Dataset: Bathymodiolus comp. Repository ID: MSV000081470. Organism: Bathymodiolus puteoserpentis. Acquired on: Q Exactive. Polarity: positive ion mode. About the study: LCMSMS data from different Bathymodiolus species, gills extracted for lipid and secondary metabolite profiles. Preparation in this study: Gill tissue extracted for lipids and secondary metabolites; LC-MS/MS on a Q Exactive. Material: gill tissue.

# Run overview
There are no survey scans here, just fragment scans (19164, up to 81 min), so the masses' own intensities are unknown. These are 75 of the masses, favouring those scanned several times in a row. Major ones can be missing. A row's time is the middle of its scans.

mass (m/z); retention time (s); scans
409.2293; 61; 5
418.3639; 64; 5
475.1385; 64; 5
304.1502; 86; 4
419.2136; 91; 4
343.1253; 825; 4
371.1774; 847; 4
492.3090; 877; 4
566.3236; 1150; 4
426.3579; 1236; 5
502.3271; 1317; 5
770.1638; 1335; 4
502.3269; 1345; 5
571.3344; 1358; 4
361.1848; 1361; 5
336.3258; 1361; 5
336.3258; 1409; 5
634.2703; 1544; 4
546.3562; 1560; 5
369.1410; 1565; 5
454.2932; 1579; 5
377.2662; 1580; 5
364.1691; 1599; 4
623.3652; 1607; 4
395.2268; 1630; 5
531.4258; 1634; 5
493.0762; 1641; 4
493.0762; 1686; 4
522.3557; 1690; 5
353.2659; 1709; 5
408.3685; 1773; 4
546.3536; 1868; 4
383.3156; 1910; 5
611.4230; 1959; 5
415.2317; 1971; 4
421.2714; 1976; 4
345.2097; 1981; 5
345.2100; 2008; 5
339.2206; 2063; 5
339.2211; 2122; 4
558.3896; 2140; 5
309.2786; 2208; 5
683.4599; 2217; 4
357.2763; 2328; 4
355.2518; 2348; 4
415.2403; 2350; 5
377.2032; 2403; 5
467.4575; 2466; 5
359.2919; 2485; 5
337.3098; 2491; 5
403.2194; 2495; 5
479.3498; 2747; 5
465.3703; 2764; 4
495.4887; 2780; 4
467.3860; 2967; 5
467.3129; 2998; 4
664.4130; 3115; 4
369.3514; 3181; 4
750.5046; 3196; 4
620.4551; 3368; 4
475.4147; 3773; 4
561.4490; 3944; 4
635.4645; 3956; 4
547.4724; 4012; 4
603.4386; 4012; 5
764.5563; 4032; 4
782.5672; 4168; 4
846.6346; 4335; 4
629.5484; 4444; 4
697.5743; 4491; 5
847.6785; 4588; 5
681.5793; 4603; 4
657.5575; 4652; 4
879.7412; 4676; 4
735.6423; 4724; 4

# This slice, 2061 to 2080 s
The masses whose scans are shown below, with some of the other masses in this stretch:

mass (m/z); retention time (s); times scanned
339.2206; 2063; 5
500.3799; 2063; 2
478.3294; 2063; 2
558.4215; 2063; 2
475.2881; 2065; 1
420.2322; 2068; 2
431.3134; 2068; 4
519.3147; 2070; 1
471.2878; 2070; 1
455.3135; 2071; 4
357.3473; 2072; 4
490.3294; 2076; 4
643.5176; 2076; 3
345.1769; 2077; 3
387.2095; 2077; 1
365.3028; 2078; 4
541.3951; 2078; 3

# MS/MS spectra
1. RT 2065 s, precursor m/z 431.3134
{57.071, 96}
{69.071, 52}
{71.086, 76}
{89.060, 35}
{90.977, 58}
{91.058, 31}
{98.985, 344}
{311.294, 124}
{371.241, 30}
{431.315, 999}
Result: Best ion formula, uncertain: C25H44NaO4+. Another ion of the same compound would help confirm this. Confidence 0.62.

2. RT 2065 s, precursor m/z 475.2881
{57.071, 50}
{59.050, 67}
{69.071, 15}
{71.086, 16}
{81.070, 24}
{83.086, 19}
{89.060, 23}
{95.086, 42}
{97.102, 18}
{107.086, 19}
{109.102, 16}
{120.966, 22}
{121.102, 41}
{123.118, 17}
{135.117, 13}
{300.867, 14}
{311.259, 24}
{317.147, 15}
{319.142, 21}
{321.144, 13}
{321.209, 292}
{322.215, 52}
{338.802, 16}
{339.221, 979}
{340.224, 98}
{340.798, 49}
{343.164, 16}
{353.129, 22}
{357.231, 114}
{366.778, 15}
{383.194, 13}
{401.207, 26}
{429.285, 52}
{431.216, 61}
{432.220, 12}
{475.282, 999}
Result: By mass alone: 59.050 C3H7O+, 57.071 C4H9+.

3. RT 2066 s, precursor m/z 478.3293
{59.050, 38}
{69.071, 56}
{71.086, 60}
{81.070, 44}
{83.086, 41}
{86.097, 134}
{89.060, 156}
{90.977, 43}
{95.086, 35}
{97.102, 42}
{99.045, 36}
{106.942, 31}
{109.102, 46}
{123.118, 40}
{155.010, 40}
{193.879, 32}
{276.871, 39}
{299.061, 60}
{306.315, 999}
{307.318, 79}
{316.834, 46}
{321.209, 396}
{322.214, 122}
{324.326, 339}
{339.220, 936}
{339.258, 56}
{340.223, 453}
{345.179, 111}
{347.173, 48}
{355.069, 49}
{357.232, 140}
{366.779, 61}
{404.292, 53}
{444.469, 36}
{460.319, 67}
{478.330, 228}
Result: Best ion formula, uncertain: C24H49NO6P+. The call may need more than this one scan.

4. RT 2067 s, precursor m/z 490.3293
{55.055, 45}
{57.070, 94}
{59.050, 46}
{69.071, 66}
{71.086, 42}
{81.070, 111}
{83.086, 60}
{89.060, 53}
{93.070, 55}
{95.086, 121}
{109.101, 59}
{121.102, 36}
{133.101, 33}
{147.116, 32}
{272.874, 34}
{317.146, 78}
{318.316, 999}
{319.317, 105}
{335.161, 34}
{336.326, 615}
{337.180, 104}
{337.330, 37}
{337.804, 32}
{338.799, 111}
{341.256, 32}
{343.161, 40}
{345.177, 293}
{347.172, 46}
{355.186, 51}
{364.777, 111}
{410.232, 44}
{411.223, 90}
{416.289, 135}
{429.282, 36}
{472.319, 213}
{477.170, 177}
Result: Losses from the precursor: H2O to 472.319. Best ion formula, uncertain: C25H49NO6P+. Confidence 0.71.

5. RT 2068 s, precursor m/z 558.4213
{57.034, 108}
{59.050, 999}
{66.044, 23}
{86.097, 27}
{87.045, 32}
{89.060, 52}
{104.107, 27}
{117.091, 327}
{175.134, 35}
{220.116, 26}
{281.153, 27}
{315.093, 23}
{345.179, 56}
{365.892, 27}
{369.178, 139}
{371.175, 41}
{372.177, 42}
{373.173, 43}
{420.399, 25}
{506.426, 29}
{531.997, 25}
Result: [M+NH4]+ of C27H56O10; best candidate, uncertain: PPG (9), CC(O)COC(C)COC(C)COC(C)COC(C)COC(C)COC(C)COC(C)COC(C)CO. Confidence 0.56. Likely class: Organooxygen compounds.
Chance of each structure for C27H56O10 [M+NH4]+:
- PPG (9), CC(O)COC(C)COC(C)COC(C)COC(C)COC(C)COC(C)COC(C)COC(C)CO (56%)
- other (44%)

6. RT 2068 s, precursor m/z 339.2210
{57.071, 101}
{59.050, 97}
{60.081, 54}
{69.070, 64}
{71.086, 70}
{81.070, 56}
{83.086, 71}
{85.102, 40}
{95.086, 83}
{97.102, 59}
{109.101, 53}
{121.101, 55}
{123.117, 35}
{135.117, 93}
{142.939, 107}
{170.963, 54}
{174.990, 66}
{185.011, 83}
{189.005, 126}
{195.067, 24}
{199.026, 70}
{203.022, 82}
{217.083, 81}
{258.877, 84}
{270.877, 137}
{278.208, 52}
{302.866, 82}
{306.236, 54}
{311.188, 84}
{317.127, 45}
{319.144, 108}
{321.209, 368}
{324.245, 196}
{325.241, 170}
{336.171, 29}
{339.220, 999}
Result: By mass alone: 135.117 C10H15+, 95.086 C7H11+, 83.086 C6H11+, 71.086 C5H11+, 57.071 C4H9+.

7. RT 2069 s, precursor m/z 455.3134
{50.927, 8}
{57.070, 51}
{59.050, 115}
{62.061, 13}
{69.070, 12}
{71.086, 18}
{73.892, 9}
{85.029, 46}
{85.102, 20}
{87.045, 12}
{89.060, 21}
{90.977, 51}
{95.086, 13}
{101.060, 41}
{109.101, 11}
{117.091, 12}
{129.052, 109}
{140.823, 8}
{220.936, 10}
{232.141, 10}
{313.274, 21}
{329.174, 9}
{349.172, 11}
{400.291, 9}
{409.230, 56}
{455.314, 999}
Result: Best ion formula, uncertain: C27H44NaO4+. Another ion of the same compound would help confirm this. Confidence 0.70.

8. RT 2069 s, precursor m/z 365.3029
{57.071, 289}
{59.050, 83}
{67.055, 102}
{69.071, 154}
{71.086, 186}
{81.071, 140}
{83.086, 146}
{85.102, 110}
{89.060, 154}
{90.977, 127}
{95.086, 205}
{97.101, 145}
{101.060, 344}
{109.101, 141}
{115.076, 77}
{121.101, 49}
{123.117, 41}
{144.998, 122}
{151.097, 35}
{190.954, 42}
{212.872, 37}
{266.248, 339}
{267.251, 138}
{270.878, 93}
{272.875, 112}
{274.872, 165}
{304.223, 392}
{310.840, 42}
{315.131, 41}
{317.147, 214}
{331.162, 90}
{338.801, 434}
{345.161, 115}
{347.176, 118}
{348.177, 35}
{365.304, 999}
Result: Best ion formula, uncertain: C21H42NaO3+.

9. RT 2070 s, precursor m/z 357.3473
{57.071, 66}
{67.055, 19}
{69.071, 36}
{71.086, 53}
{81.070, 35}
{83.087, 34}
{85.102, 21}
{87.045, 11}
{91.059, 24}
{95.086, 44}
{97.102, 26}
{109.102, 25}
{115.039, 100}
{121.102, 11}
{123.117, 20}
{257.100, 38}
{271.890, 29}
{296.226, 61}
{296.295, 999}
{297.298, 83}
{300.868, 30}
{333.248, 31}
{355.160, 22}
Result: Best ion formula, uncertain: C21H45N2O2+. Confidence 0.65.
Chance of each structure for C21H44N2O2 [M+H]+:
- 3-(hexadecanoylamino)-N,N-dimethylpropan-1-amine oxide, CCCCCCCCCCCCCCCC(=O)NCCC[N+](C)(C)[O-] (25%)
- other (75%)

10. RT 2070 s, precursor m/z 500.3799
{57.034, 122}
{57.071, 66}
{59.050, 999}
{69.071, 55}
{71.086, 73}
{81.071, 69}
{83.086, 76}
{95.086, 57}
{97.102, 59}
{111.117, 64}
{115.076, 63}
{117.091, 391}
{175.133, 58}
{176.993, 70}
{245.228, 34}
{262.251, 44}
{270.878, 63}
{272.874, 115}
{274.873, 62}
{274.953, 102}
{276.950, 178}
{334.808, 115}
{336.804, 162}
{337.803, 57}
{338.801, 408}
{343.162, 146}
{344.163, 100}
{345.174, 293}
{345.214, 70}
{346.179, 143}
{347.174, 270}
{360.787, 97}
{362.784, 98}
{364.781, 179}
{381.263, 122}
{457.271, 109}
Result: Best ion formula, uncertain: C24H54NO9+. This scan alone may not settle the call. Much of the strong signal is not assigned to this ion.

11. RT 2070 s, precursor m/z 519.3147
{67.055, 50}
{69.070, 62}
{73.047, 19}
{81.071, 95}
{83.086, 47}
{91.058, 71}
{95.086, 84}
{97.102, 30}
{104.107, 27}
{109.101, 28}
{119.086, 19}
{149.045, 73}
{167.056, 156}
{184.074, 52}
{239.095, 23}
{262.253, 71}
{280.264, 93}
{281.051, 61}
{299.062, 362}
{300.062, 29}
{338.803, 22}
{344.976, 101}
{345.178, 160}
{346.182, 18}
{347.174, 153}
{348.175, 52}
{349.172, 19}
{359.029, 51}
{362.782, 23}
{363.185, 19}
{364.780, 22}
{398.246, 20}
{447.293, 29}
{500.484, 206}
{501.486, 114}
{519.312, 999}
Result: By mass alone: 95.086 C7H11+, 83.086 C6H11+, 81.071 C6H9+, 69.070 C5H9+, 67.055 C5H7+.

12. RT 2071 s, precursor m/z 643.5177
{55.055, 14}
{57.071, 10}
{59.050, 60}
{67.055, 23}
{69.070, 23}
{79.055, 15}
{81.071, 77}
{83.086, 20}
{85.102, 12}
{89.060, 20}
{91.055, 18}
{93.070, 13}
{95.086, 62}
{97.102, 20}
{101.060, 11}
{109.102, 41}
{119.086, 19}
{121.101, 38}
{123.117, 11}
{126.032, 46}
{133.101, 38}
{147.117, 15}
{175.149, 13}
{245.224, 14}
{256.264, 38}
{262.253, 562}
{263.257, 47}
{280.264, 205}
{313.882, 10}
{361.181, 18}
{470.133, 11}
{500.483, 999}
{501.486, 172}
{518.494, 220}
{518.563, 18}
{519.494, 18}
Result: Tentatively CCCCCCCCCC=CCCC=CC(O)C(COP(=O)(O)CCN)NC(=O)CCCCCCCCCCCCCCC or a related isomer (C36H71N2O5P, [M+H]+). Confidence 0.52. Likely class: Sphingolipids.
Chance of each structure for C36H71N2O5P [M+H]+:
- CCCCCCCCCC=CCCC=CC(O)C(COP(=O)(O)CCN)NC(=O)CCCCCCCCCCCCCCC (38%)
- other (62%)

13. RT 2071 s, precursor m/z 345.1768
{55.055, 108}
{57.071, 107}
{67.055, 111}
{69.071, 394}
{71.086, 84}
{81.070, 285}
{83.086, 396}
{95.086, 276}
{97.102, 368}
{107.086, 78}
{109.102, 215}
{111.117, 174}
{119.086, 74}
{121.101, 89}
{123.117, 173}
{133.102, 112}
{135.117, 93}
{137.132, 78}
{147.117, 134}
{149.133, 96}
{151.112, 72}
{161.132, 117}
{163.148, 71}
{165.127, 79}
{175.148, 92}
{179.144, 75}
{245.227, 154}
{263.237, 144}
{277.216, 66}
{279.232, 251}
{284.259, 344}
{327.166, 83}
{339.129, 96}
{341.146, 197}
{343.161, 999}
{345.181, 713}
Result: By mass alone: 97.102 C7H13+, 95.086 C7H11+, 83.086 C6H11+, 81.070 C6H9+, 69.071 C5H9+. Tentative formulas, best first: C23H22FN2+, score 0.76; C13H29O10+, score 0.24. Top candidate: [M+H]+ of C23H21FN2.

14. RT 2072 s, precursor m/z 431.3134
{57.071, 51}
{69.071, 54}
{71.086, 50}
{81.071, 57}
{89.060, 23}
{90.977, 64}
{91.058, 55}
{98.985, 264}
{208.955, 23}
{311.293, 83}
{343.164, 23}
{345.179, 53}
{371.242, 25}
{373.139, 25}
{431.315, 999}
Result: A weak lead: MG 22:3, C25H44O4, [M+Na]+. Another ion of the same compound would help confirm this. Confidence 0.63.

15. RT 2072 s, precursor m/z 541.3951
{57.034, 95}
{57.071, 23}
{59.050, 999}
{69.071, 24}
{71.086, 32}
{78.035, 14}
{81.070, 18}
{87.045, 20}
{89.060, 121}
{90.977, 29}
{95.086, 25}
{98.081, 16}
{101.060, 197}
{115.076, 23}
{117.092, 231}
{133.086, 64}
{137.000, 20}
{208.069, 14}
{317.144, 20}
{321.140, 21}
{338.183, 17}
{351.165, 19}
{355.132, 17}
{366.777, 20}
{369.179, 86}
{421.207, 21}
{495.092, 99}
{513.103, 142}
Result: [M+H]+ of C27H56O10; best candidate, uncertain: PPG (9), CC(O)COC(C)COC(C)COC(C)COC(C)COC(C)COC(C)COC(C)COC(C)CO. Confidence 0.61. Likely class: Organooxygen compounds.
Chance of each structure for C27H56O10 [M+H]+:
- PPG (9), CC(O)COC(C)COC(C)COC(C)COC(C)COC(C)COC(C)COC(C)COC(C)CO (61%)
- other (39%)

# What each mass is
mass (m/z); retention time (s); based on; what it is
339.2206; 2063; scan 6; unassigned
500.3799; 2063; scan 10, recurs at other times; tentatively C24H54NO9+ (the spectrum may be mixed) (perhaps background, or a peak's tail)
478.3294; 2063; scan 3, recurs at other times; tentatively C24H49NO6P+ (perhaps background, or a peak's tail)
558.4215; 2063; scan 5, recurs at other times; tentatively PPG (9), C27H56O10 [M+NH4]+, usually a lab contaminant (perhaps background, or a peak's tail)
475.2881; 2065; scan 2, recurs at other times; unassigned (perhaps background, or a peak's tail)
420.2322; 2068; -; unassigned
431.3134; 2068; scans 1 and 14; tentatively MG 22:3, C25H44O4 [M+Na]+
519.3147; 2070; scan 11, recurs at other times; unassigned (perhaps background, or a peak's tail)
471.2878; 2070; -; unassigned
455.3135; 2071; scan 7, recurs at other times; tentatively C27H44NaO4+ (perhaps background, or a peak's tail)
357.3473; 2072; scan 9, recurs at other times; tentatively C21H45N2O2+ (perhaps background, or a peak's tail)
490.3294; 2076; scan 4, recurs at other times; tentatively C25H49NO6P+ (perhaps background, or a peak's tail)
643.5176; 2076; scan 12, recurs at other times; tentatively CCCCCCCCCC=CCCC=CC(O)C(COP(=O)(O)CCN)NC(=O)CCCCCCCCCCCCCCC or an isomer, C36H71N2O5P [M+H]+ (perhaps background, or a peak's tail)
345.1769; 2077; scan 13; unassigned
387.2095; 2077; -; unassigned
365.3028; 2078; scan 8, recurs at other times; tentatively C21H42NaO3+ (perhaps background, or a peak's tail)
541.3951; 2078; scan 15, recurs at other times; tentatively PPG (9), C27H56O10 [M+H]+, usually a lab contaminant (perhaps background, or a peak's tail)